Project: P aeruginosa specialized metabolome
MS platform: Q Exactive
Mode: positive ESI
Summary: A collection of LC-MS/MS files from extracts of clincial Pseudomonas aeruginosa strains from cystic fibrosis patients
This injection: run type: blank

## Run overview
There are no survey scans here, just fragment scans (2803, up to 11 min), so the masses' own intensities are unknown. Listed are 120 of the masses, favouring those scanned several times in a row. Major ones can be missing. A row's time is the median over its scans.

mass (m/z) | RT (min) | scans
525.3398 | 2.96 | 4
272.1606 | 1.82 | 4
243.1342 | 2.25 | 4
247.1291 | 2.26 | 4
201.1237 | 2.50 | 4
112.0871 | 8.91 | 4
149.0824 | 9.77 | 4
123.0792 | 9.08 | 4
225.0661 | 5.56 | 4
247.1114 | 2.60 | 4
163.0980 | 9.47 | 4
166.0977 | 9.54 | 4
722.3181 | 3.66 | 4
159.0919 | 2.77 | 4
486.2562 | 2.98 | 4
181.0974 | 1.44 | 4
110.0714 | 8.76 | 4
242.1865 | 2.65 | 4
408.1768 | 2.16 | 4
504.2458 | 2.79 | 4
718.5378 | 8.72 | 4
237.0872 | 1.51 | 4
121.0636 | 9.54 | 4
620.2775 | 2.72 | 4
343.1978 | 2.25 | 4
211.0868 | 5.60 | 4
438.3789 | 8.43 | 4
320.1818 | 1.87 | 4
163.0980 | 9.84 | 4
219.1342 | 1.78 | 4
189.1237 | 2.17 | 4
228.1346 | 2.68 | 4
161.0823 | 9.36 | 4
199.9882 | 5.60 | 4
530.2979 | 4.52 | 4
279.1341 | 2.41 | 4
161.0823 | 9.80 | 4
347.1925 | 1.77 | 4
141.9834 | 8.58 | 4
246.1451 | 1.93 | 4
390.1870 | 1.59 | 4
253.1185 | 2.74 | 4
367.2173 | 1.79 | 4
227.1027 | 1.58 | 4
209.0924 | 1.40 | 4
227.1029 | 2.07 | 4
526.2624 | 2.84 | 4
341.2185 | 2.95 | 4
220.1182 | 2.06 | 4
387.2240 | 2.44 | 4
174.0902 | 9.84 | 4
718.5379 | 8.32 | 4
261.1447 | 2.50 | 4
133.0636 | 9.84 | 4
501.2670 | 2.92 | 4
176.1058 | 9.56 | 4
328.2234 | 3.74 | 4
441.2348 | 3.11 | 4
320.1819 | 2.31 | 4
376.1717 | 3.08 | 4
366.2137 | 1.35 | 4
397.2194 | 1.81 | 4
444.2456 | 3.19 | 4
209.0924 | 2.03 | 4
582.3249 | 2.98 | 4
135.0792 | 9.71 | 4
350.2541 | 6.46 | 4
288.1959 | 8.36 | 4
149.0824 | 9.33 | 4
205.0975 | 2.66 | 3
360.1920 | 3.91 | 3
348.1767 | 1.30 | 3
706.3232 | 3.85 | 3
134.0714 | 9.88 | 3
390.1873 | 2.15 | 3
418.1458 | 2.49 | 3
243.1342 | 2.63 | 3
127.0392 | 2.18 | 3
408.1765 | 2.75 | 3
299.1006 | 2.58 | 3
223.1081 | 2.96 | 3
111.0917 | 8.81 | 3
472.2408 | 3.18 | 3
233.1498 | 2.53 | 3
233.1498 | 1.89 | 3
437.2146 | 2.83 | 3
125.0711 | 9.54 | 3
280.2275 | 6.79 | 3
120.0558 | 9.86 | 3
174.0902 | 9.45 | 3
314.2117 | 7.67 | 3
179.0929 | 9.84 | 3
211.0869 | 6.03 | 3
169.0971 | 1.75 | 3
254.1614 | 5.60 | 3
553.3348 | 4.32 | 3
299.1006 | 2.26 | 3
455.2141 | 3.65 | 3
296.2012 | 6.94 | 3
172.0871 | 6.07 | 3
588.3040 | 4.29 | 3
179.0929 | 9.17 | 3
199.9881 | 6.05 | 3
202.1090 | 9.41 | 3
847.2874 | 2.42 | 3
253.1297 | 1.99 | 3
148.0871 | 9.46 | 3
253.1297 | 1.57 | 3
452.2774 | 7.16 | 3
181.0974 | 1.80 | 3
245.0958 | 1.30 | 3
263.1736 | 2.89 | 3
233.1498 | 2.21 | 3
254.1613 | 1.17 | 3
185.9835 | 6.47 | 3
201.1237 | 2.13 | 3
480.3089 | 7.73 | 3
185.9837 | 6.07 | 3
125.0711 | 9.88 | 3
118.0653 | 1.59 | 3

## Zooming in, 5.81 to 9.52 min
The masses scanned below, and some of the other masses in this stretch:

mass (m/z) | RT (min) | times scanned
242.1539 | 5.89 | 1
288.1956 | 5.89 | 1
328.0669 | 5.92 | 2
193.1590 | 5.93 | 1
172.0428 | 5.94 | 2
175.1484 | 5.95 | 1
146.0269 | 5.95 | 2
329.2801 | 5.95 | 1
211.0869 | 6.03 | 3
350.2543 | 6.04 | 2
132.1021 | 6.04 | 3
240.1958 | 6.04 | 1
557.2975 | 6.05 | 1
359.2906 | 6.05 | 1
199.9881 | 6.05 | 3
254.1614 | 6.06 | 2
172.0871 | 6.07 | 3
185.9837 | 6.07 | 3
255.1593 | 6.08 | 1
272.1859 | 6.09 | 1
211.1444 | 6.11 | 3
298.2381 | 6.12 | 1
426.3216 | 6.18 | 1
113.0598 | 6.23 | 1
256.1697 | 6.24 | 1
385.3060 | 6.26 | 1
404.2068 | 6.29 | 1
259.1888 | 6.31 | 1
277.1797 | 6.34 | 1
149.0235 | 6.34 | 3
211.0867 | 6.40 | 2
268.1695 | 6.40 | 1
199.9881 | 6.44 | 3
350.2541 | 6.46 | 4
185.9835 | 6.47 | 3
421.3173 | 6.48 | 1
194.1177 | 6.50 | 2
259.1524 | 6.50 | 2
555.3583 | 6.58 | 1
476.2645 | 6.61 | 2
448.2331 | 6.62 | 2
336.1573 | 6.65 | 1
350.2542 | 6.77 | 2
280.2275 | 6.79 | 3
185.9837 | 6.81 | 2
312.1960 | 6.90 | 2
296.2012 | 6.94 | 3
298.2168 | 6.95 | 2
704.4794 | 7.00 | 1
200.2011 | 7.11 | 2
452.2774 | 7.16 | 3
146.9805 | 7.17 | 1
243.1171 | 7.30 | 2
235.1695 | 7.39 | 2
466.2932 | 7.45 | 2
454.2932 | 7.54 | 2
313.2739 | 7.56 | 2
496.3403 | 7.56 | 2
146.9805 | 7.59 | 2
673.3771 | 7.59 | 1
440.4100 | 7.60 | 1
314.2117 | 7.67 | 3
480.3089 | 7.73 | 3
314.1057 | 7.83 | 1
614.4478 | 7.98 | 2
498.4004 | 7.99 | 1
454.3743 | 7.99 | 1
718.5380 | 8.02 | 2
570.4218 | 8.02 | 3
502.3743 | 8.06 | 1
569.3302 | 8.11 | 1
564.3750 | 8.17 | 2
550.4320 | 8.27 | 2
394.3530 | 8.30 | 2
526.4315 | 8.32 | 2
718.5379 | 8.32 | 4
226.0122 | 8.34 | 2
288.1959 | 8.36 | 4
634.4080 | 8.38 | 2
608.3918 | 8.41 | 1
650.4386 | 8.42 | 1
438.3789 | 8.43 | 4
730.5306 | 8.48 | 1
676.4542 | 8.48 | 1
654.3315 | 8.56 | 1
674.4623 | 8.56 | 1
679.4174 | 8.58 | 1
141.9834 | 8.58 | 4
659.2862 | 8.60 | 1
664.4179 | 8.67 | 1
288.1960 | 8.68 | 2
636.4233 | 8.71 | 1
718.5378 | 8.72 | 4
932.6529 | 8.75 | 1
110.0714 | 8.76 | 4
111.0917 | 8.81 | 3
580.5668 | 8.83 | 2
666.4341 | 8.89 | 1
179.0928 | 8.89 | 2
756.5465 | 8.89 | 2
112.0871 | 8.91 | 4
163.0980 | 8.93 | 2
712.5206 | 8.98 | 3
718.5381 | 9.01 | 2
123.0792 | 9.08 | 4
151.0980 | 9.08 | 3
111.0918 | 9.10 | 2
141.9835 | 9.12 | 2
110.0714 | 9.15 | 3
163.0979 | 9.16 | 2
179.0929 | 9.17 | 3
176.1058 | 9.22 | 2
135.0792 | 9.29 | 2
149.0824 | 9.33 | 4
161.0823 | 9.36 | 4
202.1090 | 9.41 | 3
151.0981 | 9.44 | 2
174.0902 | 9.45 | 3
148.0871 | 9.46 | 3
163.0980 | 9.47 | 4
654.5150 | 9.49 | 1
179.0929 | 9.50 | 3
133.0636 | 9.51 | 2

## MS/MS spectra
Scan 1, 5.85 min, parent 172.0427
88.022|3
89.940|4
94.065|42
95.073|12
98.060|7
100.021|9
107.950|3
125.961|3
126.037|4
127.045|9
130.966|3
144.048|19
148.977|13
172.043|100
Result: Ion formula C7H10NO2S+; adduct and structure open.
Fragment ions: 88.022 C3H6NS+ (C4H4O2 lost); 94.065 C6H8N+ (CH2O2S lost); 98.060 C5H8NO+ (C2H2OS lost); 100.021 C4H6NS+ (C3H4O2 lost); 126.037 C6H8NS+ (CH2O2 lost); 144.048 C6H10NOS+ (CO lost); 172.043 C7H10NO2S+ (precursor)

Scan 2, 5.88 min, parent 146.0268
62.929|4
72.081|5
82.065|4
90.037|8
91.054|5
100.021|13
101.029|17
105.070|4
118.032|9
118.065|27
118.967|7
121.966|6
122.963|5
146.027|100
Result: Ion formula probably C5H8NO2S+. The call may need more than this one scan.

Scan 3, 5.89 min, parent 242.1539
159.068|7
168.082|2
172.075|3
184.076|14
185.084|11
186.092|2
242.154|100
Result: Formula only (level 4): ion C16H20NO+; adduct uncertain.
Fragment ions: 159.068 C10H9NO+•; 172.075 C11H10NO+ (C5H10 lost); 184.076 C12H10NO+ (C4H10 lost); 185.084 C12H11NO+•; 186.092 C12H12NO+ (C4H8 lost); 242.154 C16H20NO+ (precursor)

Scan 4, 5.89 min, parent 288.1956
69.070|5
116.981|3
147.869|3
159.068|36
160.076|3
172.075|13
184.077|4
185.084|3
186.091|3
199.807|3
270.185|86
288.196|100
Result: Ion formula C18H26NO2+; adduct and structure open. Class: Quinolines and derivatives.
Fragment ions: 69.070 C5H9+; 159.068 C10H9NO+•; 172.075 C11H10NO+; 186.091 C12H12NO+; 270.185 C18H24NO+ (H2O lost); 288.196 C18H26NO2+ (precursor)

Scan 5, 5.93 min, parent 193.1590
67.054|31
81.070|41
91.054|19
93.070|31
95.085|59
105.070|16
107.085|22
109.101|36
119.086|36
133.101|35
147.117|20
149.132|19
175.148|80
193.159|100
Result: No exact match. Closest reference: 12-Hydroxy lauric acid, O=C(O)CCCCCCCCCCCO ([M+H-2H2O]+ 181.1587), shifted by +12.0000 (+C). (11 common, 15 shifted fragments) Ion formula C13H21O+.
Fragment ions: 67.054 C5H7+; 81.070 C6H9+; 91.054 C7H7+; 93.070 C7H9+; 95.085 C7H11+ (C6H10O lost); 105.070 C8H9+ (C5H12O lost); 107.085 C8H11+ (C5H10O lost); 109.101 C8H13+ (C5H8O lost); 119.086 C9H11+ (C4H10O lost); 133.101 C10H13+ (C3H8O lost); 147.117 C11H15+ (C2H6O lost); 149.132 C11H17+ (C2H4O lost); 175.148 C13H19+ (H2O lost); 193.159 C13H21O+ (precursor)

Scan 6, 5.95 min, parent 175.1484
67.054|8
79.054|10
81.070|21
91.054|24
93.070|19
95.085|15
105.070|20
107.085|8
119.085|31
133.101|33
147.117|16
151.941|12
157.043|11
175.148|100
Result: Ion formula C13H19+; adduct and structure open. May be an in-source fragment.
Fragment ions: 67.054 C5H7+; 79.054 C6H7+ (C7H12 lost); 81.070 C6H9+ (C7H10 lost); 91.054 C7H7+ (C6H12 lost); 93.070 C7H9+ (C6H10 lost); 95.085 C7H11+ (C6H8 lost); 105.070 C8H9+ (C5H10 lost); 107.085 C8H11+ (C5H8 lost); 119.085 C9H11+ (C4H8 lost); 133.101 C10H13+ (C3H6 lost); 147.117 C11H15+ (C2H4 lost); 175.148 C13H19+ (precursor)

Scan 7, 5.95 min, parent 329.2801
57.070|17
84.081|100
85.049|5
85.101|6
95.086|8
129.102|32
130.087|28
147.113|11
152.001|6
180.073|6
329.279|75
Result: [M+H]+ of C18H36N2O3; a weak lead is Lys-C12:0, CCCCCCCCCCCC(=O)NC(CCCCN)C(=O)O or something close to it. Class: Carboxylic acids and derivatives.
Fragment ions: 57.070 C4H9+; 84.081 C5H10N+; 85.101 C6H13+; 95.086 C7H11+; 129.102 C6H13N2O+; 130.087 C6H12NO2+; 147.113 C6H15N2O2+; 329.279 C18H37N2O3+ (precursor)

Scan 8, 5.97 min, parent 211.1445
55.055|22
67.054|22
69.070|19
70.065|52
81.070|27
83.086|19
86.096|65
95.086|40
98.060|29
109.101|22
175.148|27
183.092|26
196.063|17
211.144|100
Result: Ion formula C11H19N2O2+; adduct and structure open.
Fragment ions: 55.055 C4H7+; 67.054 C5H7+; 69.070 C5H9+; 70.065 C4H8N+; 81.070 C6H9+; 83.086 C6H11+; 86.096 C5H12N+; 95.086 C7H11+; 98.060 C5H8NO+; 109.101 C8H13+; 211.144 C11H19N2O2+ (precursor)

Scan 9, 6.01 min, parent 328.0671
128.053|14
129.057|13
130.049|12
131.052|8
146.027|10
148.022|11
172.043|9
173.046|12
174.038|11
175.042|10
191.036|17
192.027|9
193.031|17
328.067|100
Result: Formula: undetermined. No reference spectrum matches.

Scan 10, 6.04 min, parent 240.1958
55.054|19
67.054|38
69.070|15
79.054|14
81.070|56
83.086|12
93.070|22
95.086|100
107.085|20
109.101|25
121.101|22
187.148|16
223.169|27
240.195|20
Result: Ion formula C14H26NO2+; adduct and structure open.
Fragment ions: 55.054 C4H7+; 67.054 C5H7+; 69.070 C5H9+; 79.054 C6H7+; 81.070 C6H9+; 83.086 C6H11+; 93.070 C7H9+; 95.086 C7H11+; 107.085 C8H11+; 109.101 C8H13+; 121.101 C9H13+; 187.148 C14H19+ (2 H2O + NH3 lost); 223.169 C14H23O2+ (NH3 lost); 240.195 C14H26NO2+ (precursor)

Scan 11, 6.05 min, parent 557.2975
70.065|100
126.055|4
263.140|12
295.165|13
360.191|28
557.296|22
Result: Likely formula C29H40N4O7 ([M+H]+, ion C29H41N4O7+). Class: Polypeptides.
Fragment ions: 70.065 C4H8N+; 126.055 C6H8NO2+; 263.140 C14H19N2O3+; 295.165 C15H23N2O4+; 360.191 C19H26N3O4+; 557.296 C29H41N4O7+ (precursor)

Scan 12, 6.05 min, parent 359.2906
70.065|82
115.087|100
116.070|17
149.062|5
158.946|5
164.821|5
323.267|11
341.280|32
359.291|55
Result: [M+H]+ of C19H38N2O4; probably 3-hydroxytetradecanoyl ornithine, CCCCCCCCCCCC(O)CC(=O)NC(CCCN)C(=O)O or a near isomer. Class: Carboxylic acids and derivatives.
Fragment ions: 70.065 C4H8N+; 115.087 C5H11N2O+; 116.070 C5H10NO2+; 341.280 C19H37N2O3+ (H2O lost); 359.291 C19H39N2O4+ (precursor)

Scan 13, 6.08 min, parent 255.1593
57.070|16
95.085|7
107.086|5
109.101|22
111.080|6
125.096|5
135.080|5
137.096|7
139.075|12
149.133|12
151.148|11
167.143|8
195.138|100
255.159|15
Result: Ion formula C14H23O4+; adduct and structure open.
Fragment ions: 57.070 C4H9+; 95.085 C7H11+; 107.086 C8H11+; 109.101 C8H13+; 111.080 C7H11O+; 125.096 C8H13O+; 135.080 C9H11O+; 137.096 C9H13O+; 139.075 C8H11O2+; 149.133 C11H17+; 151.148 C11H19+; 167.143 C11H19O+ (C3H4O3 lost); 195.138 C12H19O2+ (C2H4O2 lost); 255.159 C14H23O4+ (precursor)

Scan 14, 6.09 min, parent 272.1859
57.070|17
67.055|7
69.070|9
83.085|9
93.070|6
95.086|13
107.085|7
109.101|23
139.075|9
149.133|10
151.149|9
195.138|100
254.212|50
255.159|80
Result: Likely formula C14H22O4 ([M+NH4]+, ion C14H26NO4+).
Fragment ions: 57.070 C4H9+; 67.055 C5H7+; 69.070 C5H9+; 83.085 C6H11+; 93.070 C7H9+; 95.086 C7H11+; 107.085 C8H11+; 109.101 C8H13+; 139.075 C8H11O2+; 149.133 C11H17+; 151.149 C11H19+; 195.138 C12H19O2+ (C2H7NO2 lost); 255.159 C14H23O4+ (NH3 lost)

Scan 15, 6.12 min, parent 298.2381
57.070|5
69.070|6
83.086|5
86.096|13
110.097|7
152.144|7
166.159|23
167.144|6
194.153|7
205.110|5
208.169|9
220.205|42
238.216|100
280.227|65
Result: Likely formula C17H31NO3 ([M+H]+, ion C17H32NO3+).
Fragment ions: 57.070 C4H9+; 69.070 C5H9+; 83.086 C6H11+; 86.096 C5H12N+; 110.097 C7H12N+; 152.144 C10H18N+; 166.159 C11H20N+; 167.144 C11H19O+; 194.153 C12H20NO+; 220.205 C15H26N+ (C2H6O3 lost); 238.216 C15H28NO+ (C2H4O2 lost); 280.227 C17H30NO2+ (H2O lost)

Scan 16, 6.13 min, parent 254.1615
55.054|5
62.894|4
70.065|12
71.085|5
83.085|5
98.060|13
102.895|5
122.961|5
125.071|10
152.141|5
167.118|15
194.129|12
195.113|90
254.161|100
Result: [M+H]+ of C11H19N5O2; a weak lead is Verpacamide A, NC(N)=NCCCC1NC(=O)C2CCCN2C1=O or something close to it. Class: Carboxylic acids and derivatives.
Fragment ions: 55.054 C4H7+; 70.065 C4H8N+; 71.085 C5H11+; 83.085 C6H11+; 98.060 C5H8NO+; 125.071 C6H9N2O+; 167.118 C9H15N2O+ (C2H5N3O lost); 194.129 C10H16N3O+ (CH4N2O lost); 195.113 C10H15N2O2+ (CH5N3 lost); 254.161 C11H20N5O2+ (precursor)

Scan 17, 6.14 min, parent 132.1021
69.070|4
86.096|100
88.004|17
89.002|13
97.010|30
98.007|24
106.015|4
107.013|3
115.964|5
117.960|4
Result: Likely formula C6H13NO2 ([M+H]+, ion C6H14NO2+). Class: Carboxylic acids and derivatives.
Structure candidates for C6H13NO2 [M+H]+, most likely first: Leucine, CC(C)CC(N)C(=O)O: 0.13; Isoleucine, CCC(C)C(N)C(=O)O: 0.06; Norleucine, CCCCC(N)C(=O)O: 0.04; none of these: 0.77
Fragment ions: 86.096 C5H12N+ (CH2O2 lost)

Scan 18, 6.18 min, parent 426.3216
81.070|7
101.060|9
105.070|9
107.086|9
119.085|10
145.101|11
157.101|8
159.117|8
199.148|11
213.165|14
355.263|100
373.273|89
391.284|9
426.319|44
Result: cholic acid, C24H40O5, [M+NH4]+, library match (level 2). SMILES C12CC(O)CCC1(C)C1CC(O)C3(C)C(C(C)CCC(=O)O)CCC3C1C(O)C2. Belongs to Lipids and lipid-like molecules / Steroids and steroid derivatives.
Fragment ions: 81.070 C6H9+; 101.060 C5H9O2+; 105.070 C8H9+; 107.086 C8H11+; 119.085 C9H11+; 145.101 C11H13+; 157.101 C12H13+; 159.117 C12H15+; 199.148 C15H19+; 213.165 C16H21+; 355.263 C24H35O2+; 373.273 C24H37O3+ (2 H2O + NH3 lost); 426.319 C24H44NO5+ (precursor)

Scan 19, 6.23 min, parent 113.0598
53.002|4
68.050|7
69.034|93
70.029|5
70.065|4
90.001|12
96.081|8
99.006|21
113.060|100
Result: Ion formula C6H9O2+; adduct and structure open.
Structure candidates for C6H10O3 [M+H-H2O]+, most likely first: (Hydroxyethyl)methacrylate, C=C(C)C(=O)OCCO: 0.49; none of these: 0.51
Fragment ions: 69.034 C4H5O+ (C2H4O lost); 113.060 C6H9O2+ (precursor)

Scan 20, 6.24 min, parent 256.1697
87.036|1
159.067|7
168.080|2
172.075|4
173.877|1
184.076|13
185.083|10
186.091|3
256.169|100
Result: Level 4: C17H22NO+.
Fragment ions: 159.067 C10H9NO+•; 172.075 C11H10NO+ (C6H12 lost); 184.076 C12H10NO+ (C5H12 lost); 185.083 C12H11NO+•; 186.091 C12H12NO+ (C5H10 lost); 256.169 C17H22NO+ (precursor)

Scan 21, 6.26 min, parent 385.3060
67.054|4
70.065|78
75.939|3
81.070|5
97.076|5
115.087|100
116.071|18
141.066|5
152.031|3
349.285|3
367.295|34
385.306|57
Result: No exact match. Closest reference: FA 16:1 amide of ornithine ([M+H]+ 369.3112), shifted by +15.9949 (+O). 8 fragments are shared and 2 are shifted. So [M+H]+ of C21H40N2O4. Likely change: an extra oxygen (hydroxylated or oxidized form). The formula is firmer than the structure.
Fragment ions: 67.054 C5H7+; 70.065 C4H8N+; 81.070 C6H9+; 97.076 C5H9N2+; 115.087 C5H11N2O+; 116.071 C5H10NO2+; 349.285 C21H37N2O2+ (2 H2O lost); 367.295 C21H39N2O3+ (H2O lost); 385.306 C21H41N2O4+ (precursor)

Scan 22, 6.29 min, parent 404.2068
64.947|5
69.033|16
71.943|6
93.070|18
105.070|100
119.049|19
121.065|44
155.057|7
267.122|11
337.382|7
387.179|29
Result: Likely formula C22H26O6 ([M+NH4]+, ion C22H30NO6+).
Structure candidates for C22H26O6 [M+NH4]+, most likely first: Cc1ccc(C2OC3COC(c4ccc(C)cc4)OC3C(C(O)CO)O2)cc1: 0.47; Cc1cccc(C2OC3COC(c4cccc(C)c4)OC3C(C(O)CO)O2)c1: 0.06; Cc1ccccc1C1OC2COC(c3ccccc3C)OC2C(C(O)CO)O1: 0.05; Cc1ccc(C2OCC(C3OC(c4ccc(C)cc4)OC3C(O)CO)O2)cc1: 0.04; none of these: 0.38
Fragment ions: 69.033 C4H5O+; 93.070 C7H9+; 105.070 C8H9+; 119.049 C8H7O+; 121.065 C8H9O+; 267.122 C14H19O5+; 387.179 C22H27O6+ (NH3 lost)

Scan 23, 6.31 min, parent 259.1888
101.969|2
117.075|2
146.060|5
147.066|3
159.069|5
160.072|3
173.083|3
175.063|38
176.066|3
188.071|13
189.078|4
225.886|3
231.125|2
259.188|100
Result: Ion formula probably C17H24NO+. What was isolated is the M+1 isotope of that ion.

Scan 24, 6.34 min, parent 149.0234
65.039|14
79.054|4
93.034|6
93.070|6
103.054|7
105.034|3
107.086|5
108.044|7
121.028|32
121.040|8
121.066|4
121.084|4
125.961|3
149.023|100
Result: Ion formula C8H5O3+; adduct and structure open. May be an in-source fragment.
Fragment ions: 65.039 C5H5+ (C3O3 lost); 93.034 C6H5O+ (C2O2 lost); 105.034 C7H5O+ (CO2 lost); 121.028 C7H5O2+ (CO lost); 149.023 C8H5O3+ (precursor)

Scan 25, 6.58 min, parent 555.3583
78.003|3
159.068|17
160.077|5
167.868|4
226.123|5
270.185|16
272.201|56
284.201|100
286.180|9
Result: Ranked ion formulas (unconfirmed): C36H47N2O3+ 0.59. Top candidate: [M+H]+ of C36H46N2O3. Under C36H47N2O3+: assigned product ions: 286.180 C18H24NO2+, 284.201 C19H26NO+, 272.201 C18H26NO+, 270.185 C18H24NO+, 226.123 C15H16NO+. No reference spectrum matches.

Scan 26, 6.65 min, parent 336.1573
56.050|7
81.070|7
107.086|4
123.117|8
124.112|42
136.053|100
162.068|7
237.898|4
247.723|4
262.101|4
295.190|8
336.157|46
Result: Ion formula probably C15H27ClNO5+.
Structure candidates for C15H26ClNO5 [M+H]+, most likely first: CC1(C)CC(OC(=O)CCC(=O)O)CC(C)(C)N1OCCCl (in silico): 0.15; none of these: 0.85
Fragment ions: 56.050 C3H6N+; 81.070 C6H9+; 123.117 C9H15+; 124.112 C8H14N+; 136.053 C5H11ClNO+; 162.068 C7H13ClNO+; 336.157 C15H27ClNO5+ (precursor)

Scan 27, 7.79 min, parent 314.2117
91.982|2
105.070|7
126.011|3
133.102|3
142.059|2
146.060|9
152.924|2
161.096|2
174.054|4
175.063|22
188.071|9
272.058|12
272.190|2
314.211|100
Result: Likely formula C20H27NO2 ([M+H]+, ion C20H28NO2+).
Structure candidates for C20H27NO2 [M+H]+, most likely first: 1-hydroxy-2-[(Z)-undec-4-enyl]quinolin-4-one, CCCCCCC=CCCCc1cc(=O)c2ccccc2n1O: 0.20; 2-((Z)-undec-4'-enyl)-4-hydroxyquinoline N-oxide, CCCCCCC=CCCCc1cc(O)c2ccccc2[n+]1[O-]: 0.03; none of these: 0.77
Fragment ions: 105.070 C8H9+; 133.102 C10H13+; 146.060 C9H8NO+; 161.096 C11H13O+; 174.054 C10H8NO2+; 175.063 C10H9NO2+•; 188.071 C11H10NO2+; 314.211 C20H28NO2+ (precursor)

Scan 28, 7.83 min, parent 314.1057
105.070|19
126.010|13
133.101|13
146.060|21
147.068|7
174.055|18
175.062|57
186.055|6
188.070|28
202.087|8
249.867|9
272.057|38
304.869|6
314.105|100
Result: Mass differences fit C3H6 to 272.057. Low-mass fragments fit 133.101 C10H13+, 105.070 C8H9+. Formula: undetermined. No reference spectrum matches.

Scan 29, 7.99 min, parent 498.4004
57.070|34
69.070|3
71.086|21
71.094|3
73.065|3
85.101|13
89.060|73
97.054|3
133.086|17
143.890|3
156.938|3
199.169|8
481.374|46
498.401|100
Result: [M+NH4]+ of C25H52O8; a weak lead is CCCCCCCCCCCOCCOCCOCCOCCOCCOCCOCCO or something close to it. Class: Organooxygen compounds.
Fragment ions: 57.070 C4H9+; 69.070 C5H9+; 71.086 C5H11+; 73.065 C4H9O+; 85.101 C6H13+; 89.060 C4H9O2+; 133.086 C6H13O3+; 199.169 C12H23O2+; 481.374 C25H53O8+ (NH3 lost); 498.401 C25H56NO8+ (precursor)

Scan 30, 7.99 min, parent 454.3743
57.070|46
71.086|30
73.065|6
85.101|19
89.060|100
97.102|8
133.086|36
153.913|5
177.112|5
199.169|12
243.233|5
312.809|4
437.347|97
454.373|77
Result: [M+NH4]+ of C23H48O7; a weak lead is CCCCCCCCCCCOCCOCCOCCOCCOCCOCCO or something close to it. Class: Organooxygen compounds.
Fragment ions: 57.070 C4H9+; 71.086 C5H11+; 73.065 C4H9O+; 85.101 C6H13+; 89.060 C4H9O2+; 97.102 C7H13+; 133.086 C6H13O3+; 177.112 C8H17O4+; 199.169 C12H23O2+; 437.347 C23H49O7+ (NH3 lost); 454.373 C23H52NO7+ (precursor)

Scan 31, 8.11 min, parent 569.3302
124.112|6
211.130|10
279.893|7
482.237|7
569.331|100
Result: Ion formula C28H50NaO10+; adduct and structure open. This ion alone may not settle the call.

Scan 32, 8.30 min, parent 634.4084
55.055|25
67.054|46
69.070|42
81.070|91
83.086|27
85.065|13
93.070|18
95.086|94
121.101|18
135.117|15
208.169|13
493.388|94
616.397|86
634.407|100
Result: Ion formula probably C32H61NO9P+.
Fragment ions: 55.055 C4H7+; 67.054 C5H7+; 69.070 C5H9+; 81.070 C6H9+; 83.086 C6H11+; 85.065 C5H9O+; 93.070 C7H9+; 95.086 C7H11+; 121.101 C9H13+; 135.117 C10H15+; 208.169 C13H22NO+; 493.388 C30H53O5+; 616.397 C32H59NO8P+ (H2O lost); 634.407 C32H61NO9P+ (precursor)

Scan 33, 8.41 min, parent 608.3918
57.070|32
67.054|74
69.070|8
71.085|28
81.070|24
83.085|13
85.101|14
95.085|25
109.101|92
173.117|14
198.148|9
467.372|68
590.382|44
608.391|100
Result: A weak lead: PE 25:1;O, C30H58NO9P, [M+H]+.
Fragment ions: 57.070 C4H9+; 67.054 C5H7+; 69.070 C5H9+; 71.085 C5H11+; 81.070 C6H9+; 83.085 C6H11+; 85.101 C6H13+; 95.085 C7H11+; 109.101 C8H13+; 173.117 C9H17O3+; 198.148 C11H20NO2+; 467.372 C28H51O5+; 590.382 C30H57NO8P+ (H2O lost); 608.391 C30H59NO9P+ (precursor)

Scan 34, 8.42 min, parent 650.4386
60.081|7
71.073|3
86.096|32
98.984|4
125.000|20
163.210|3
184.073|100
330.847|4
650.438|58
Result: Probably PC 25:1;O, C33H65NO9P, as [M]+.
Fragment ions: 60.081 C3H10N+; 86.096 C5H12N+; 98.984 H4O4P+; 125.000 C2H6O4P+; 184.073 C5H15NO4P+; 650.438 C33H65NO9P+ (precursor)

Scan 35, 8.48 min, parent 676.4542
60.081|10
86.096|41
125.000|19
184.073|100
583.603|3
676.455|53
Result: Ion formula probably C35H67NO9P+.
Fragment ions: 60.081 C3H10N+; 86.096 C5H12N+; 125.000 C2H6O4P+; 184.073 C5H15NO4P+; 676.455 C35H67NO9P+ (precursor)

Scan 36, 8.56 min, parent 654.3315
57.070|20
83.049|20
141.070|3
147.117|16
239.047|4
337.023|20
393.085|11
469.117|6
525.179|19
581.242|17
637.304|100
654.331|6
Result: Tentatively CC(C)(C)c1ccc(OP2(=O)OCC3(CO2)COP(=O)(Oc2ccc(C(C)(C)C)cc2C(C)(C)C)OC3)c(C(C)(C)C)c1 (C33H50O8P2, [M+NH4]+).
Structure candidates for C33H50O8P2 [M+NH4]+, most likely first: CC(C)(C)c1ccc(OP2(=O)OCC3(CO2)COP(=O)(Oc2ccc(C(C)(C)C)cc2C(C)(C)C)OC3)c(C(C)(C)C)c1: 0.51; none of these: 0.49
Fragment ions: 57.070 C4H9+; 83.049 C5H7O+; 147.117 C11H15+; 337.023 C11H15O8P2+; 393.085 C15H23O8P2+; 469.117 C21H27O8P2+; 525.179 C25H35O8P2+; 581.242 C29H43O8P2+ (C4H11N lost); 637.304 C33H51O8P2+ (NH3 lost); 654.331 C33H54NO8P2+ (precursor)

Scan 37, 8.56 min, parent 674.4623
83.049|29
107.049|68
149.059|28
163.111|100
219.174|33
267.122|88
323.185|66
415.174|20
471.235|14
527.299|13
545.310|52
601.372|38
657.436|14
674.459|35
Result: [M+NH4]+ of C39H60O8, probably CC(C)(C)c1cc(CCC(=O)OCC(CO)(CO)COC(=O)CCc2cc(C(C)(C)C)c(O)c(C(C)(C)C)c2)cc(C(C)(C)C)c1O. Class: Benzene and substituted derivatives.
Structure candidates for C39H60O8 [M+NH4]+, most likely first: CC(C)(C)c1cc(CCC(=O)OCC(CO)(CO)COC(=O)CCc2cc(C(C)(C)C)c(O)c(C(C)(C)C)c2)cc(C(C)(C)C)c1O: 0.74; none of these: 0.26
Fragment ions: 83.049 C5H7O+; 107.049 C7H7O+ hydroxybenzyl; 149.059 C9H9O2+; 163.111 C11H15O+; 219.174 C15H23O+; 267.122 C14H19O5+; 323.185 C18H27O5+; 545.310 C31H45O8+; 601.372 C35H53O8+ (C4H11N lost); 657.436 C39H61O8+ (NH3 lost); 674.459 C39H64NO8+ (precursor)

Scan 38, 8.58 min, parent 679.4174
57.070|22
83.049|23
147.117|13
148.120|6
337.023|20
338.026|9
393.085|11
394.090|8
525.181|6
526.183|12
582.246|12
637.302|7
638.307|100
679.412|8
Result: Appears at about the same time as scan 37, and the two masses fit one molecule, C39H60O8, as [M+NH4]+ there and [M+Na]+ here. The ion is then C39H60NaO8+.

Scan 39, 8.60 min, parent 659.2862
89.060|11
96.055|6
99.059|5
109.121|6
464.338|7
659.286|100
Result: Comes out with scan 36, and together they fit one molecule, C33H50O8P2, as [M+NH4]+ there and [M+Na]+ here. That would make the ion C33H50NaO8P2+.

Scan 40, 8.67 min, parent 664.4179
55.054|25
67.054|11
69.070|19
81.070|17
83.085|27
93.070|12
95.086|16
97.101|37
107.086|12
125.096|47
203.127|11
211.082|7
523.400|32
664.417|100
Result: Mass differences fit C2H8NO4P to 523.400. Low-mass fragments fit 125.096 C8H13O+, 107.086 C8H11+, 97.101 C7H13+, 95.086 C7H11+, 93.070 C7H9+, 83.085 C6H11+, 81.070 C6H9+, 69.070 C5H9+, 67.054 C5H7+, 55.054 C4H7+. Ranked ion formulas (unconfirmed): C35H58N3O9+ 0.30. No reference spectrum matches.

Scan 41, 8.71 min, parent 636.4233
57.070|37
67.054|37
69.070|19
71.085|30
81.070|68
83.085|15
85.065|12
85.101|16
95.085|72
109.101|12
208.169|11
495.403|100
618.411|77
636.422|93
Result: A weak lead: PE 27:1;O, C32H62NO9P, [M+H]+.
Fragment ions: 57.070 C4H9+; 67.054 C5H7+; 69.070 C5H9+; 71.085 C5H11+; 81.070 C6H9+; 83.085 C6H11+; 85.065 C5H9O+; 85.101 C6H13+; 95.085 C7H11+; 109.101 C8H13+; 208.169 C13H22NO+; 495.403 C30H55O5+; 618.411 C32H61NO8P+ (H2O lost); 636.422 C32H63NO9P+ (precursor)

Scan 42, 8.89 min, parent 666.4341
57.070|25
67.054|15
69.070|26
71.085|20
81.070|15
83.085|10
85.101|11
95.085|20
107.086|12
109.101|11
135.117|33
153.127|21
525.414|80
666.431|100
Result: Ion formula probably C33H65NO10P+.
Fragment ions: 57.070 C4H9+; 67.054 C5H7+; 69.070 C5H9+; 71.085 C5H11+; 81.070 C6H9+; 83.085 C6H11+; 85.101 C6H13+; 95.085 C7H11+; 107.086 C8H11+; 109.101 C8H13+; 135.117 C10H15+; 153.127 C10H17O+; 525.414 C31H57O6+; 666.431 C33H65NO10P+ (precursor)

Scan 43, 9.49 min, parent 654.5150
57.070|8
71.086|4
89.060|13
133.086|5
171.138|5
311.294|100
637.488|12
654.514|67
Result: [M+NH4]+ of C34H68O10; a weak lead is CCCCCCCCCCCCCCCCCC(=O)OCCOCCOCCOCCOCCOCCOCCOCCO or something close to it. Class: Fatty Acyls.
Fragment ions: 57.070 C4H9+; 71.086 C5H11+; 171.138 C10H19O2+; 311.294 C20H39O2+; 637.488 C34H69O10+ (NH3 lost); 654.514 C34H72NO10+ (precursor)

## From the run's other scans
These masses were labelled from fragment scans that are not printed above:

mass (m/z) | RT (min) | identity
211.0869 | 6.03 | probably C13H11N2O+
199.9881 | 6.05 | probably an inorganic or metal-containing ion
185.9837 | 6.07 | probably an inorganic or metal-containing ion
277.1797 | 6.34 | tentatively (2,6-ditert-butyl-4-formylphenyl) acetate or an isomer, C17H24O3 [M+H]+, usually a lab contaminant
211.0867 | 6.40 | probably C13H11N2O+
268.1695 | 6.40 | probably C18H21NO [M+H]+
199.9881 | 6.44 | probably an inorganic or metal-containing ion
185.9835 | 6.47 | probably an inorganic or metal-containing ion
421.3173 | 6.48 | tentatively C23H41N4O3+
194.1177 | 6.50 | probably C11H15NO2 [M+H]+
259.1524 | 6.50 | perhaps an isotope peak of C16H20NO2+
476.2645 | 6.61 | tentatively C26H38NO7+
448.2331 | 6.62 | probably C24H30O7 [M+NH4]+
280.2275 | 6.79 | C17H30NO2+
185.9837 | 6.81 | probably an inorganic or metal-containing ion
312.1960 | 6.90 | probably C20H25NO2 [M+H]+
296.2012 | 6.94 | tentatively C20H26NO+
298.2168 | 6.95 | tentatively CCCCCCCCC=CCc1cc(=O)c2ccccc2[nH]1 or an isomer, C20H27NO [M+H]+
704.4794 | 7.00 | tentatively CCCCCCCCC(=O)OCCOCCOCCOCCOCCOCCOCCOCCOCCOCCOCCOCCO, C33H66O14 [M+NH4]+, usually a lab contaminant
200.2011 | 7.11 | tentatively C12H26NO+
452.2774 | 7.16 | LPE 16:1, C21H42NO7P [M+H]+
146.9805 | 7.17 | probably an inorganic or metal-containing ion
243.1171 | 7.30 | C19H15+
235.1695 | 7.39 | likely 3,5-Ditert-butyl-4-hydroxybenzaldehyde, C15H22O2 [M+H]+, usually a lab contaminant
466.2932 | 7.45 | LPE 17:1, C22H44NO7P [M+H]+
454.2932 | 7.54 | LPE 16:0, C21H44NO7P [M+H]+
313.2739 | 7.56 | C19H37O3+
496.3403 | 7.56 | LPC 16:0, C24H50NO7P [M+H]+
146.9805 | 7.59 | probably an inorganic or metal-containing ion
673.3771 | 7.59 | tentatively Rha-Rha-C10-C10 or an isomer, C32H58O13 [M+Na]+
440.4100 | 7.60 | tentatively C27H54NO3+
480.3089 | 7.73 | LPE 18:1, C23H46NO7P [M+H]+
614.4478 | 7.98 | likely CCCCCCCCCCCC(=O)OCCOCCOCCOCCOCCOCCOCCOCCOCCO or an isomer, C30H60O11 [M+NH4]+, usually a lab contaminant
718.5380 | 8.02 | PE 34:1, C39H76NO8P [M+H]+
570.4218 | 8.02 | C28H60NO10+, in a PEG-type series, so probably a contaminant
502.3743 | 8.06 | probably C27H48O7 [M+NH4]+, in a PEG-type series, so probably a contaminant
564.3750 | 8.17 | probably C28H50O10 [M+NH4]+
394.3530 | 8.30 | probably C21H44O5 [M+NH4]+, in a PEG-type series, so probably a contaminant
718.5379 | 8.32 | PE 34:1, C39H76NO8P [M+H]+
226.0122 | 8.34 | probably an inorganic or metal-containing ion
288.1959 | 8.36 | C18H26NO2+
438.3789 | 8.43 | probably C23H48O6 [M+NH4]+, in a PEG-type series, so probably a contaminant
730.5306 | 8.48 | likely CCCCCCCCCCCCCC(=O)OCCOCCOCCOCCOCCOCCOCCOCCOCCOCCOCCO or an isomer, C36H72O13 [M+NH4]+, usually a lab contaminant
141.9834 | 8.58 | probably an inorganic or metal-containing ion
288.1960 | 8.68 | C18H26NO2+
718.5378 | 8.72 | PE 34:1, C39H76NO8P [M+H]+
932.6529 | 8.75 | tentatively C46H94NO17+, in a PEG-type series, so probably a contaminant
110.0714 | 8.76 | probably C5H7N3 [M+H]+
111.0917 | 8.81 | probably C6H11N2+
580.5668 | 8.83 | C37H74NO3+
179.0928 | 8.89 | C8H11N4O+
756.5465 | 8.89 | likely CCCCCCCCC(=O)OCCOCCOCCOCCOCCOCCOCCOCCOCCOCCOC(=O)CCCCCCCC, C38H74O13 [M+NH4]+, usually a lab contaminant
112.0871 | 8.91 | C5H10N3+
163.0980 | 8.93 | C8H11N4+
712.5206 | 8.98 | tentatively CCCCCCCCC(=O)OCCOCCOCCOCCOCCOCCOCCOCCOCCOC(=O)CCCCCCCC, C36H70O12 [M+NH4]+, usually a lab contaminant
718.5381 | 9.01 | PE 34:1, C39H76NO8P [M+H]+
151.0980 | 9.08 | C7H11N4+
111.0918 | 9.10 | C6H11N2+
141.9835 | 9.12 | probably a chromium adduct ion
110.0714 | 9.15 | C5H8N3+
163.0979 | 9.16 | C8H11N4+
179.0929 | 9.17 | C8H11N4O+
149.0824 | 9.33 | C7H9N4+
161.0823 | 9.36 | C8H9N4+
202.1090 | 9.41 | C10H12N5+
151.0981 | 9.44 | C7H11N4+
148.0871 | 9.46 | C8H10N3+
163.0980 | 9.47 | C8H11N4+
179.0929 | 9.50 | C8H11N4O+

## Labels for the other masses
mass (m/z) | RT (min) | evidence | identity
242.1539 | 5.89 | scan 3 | C16H20NO+
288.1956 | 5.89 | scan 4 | C18H26NO2+
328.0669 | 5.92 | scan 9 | not assigned
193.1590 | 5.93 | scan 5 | C13H21O+
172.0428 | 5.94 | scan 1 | C7H10NO2S+
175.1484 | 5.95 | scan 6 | C13H19+
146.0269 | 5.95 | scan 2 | tentatively C5H8NO2S+
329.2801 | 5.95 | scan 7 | tentatively Lys-C12:0 or an isomer, C18H36N2O3 [M+H]+
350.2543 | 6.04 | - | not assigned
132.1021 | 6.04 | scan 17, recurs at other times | probably C6H13NO2 [M+H]+ (perhaps background, or a peak's tail)
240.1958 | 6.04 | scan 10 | C14H26NO2+
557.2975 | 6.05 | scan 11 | probably C29H40N4O7 [M+H]+
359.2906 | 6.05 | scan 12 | likely 3-hydroxytetradecanoyl ornithine or an isomer, C19H38N2O4 [M+H]+
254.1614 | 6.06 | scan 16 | tentatively Verpacamide A or an isomer, C11H19N5O2 [M+H]+
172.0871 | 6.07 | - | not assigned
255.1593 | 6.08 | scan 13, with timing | probably [M+H]+ of the molecule that gives 272.1859 (C14H22O4)
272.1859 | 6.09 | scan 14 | probably C14H22O4 [M+NH4]+
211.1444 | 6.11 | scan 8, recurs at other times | C11H19N2O2+ (perhaps background, or a peak's tail)
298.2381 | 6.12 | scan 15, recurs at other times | probably C17H31NO3 [M+H]+ (perhaps background, or a peak's tail)
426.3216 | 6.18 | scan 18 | putatively cholic acid, C24H40O5 [M+NH4]+
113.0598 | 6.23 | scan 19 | C6H9O2+
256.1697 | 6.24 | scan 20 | C17H22NO+
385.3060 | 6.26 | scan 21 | probably C21H40N2O4 [M+H]+
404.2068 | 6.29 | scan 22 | probably C22H26O6 [M+NH4]+
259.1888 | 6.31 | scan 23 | perhaps an isotope peak of C17H24NO+
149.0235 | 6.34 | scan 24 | C8H5O3+
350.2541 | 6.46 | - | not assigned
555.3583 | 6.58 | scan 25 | not assigned
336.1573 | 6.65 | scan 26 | tentatively C15H27ClNO5+
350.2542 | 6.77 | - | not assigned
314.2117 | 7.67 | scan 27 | probably C20H27NO2 [M+H]+
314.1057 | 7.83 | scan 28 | not assigned
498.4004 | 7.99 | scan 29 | tentatively CCCCCCCCCCCOCCOCCOCCOCCOCCOCCOCCO or an isomer, C25H52O8 [M+NH4]+, usually a lab contaminant
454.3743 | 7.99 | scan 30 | tentatively CCCCCCCCCCCOCCOCCOCCOCCOCCOCCO or an isomer, C23H48O7 [M+NH4]+, usually a lab contaminant
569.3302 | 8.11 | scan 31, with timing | probably [M+Na]+ of the molecule that gives 564.3750 (C28H50O10)
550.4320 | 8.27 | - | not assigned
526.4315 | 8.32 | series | probably a PEG-type polymer or detergent, in a series with steps of C2H4O
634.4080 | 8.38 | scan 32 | tentatively C32H61NO9P+
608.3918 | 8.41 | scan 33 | tentatively PE 25:1;O, C30H58NO9P [M+H]+
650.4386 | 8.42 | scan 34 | likely PC 25:1;O, C33H65NO9P [M]+
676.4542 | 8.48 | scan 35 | tentatively C35H67NO9P+
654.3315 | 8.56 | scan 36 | tentatively CC(C)(C)c1ccc(OP2(=O)OCC3(CO2)COP(=O)(Oc2ccc(C(C)(C)C)cc2C(C)(C)C)OC3)c(C(C)(C)C)c1, C33H50O8P2 [M+NH4]+, usually a lab contaminant
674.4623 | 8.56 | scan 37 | likely CC(C)(C)c1cc(CCC(=O)OCC(CO)(CO)COC(=O)CCc2cc(C(C)(C)C)c(O)c(C(C)(C)C)c2)cc(C(C)(C)C)c1O, C39H60O8 [M+NH4]+, usually a lab contaminant
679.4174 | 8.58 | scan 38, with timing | probably [M+Na]+ of the molecule that gives 674.4623 (C39H60O8), usually a lab contaminant
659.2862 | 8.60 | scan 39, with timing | probably [M+Na]+ of the molecule that gives 654.3315 (C33H50O8P2), usually a lab contaminant
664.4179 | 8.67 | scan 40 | not assigned
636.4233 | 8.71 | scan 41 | tentatively PE 27:1;O, C32H62NO9P [M+H]+
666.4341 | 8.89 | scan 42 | tentatively C33H65NO10P+
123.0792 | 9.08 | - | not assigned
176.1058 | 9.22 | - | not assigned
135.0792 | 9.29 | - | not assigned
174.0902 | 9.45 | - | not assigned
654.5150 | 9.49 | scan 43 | tentatively CCCCCCCCCCCCCCCCCC(=O)OCCOCCOCCOCCOCCOCCOCCOCCO or an isomer, C34H68O10 [M+NH4]+, usually a lab contaminant
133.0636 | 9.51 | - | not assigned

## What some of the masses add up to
- At 6.09 min, 2 masses probably come from one molecule, C14H22O4: 272.1859 [M+NH4]+ and 255.1593 [M+H]+.
- At 8.17 min, 2 masses probably come from one molecule, C28H50O10: 564.3750 [M+NH4]+ and 569.3302 [M+Na]+.
- At 8.56 min, 2 masses probably come from one molecule, tentatively CC(C)(C)c1ccc(OP2(=O)OCC3(CO2)COP(=O)(Oc2ccc(C(C)(C)C)cc2C(C)(C)C)OC3)c(C(C)(C)C)c1 (C33H50O8P2), usually a lab contaminant: 654.3315 [M+NH4]+ and 659.2862 [M+Na]+.
- At 8.56 min, 2 masses probably come from one molecule, likely CC(C)(C)c1cc(CCC(=O)OCC(CO)(CO)COC(=O)CCc2cc(C(C)(C)C)c(O)c(C(C)(C)C)c2)cc(C(C)(C)C)c1O (C39H60O8), usually a lab contaminant: 674.4623 [M+NH4]+ and 679.4174 [M+Na]+.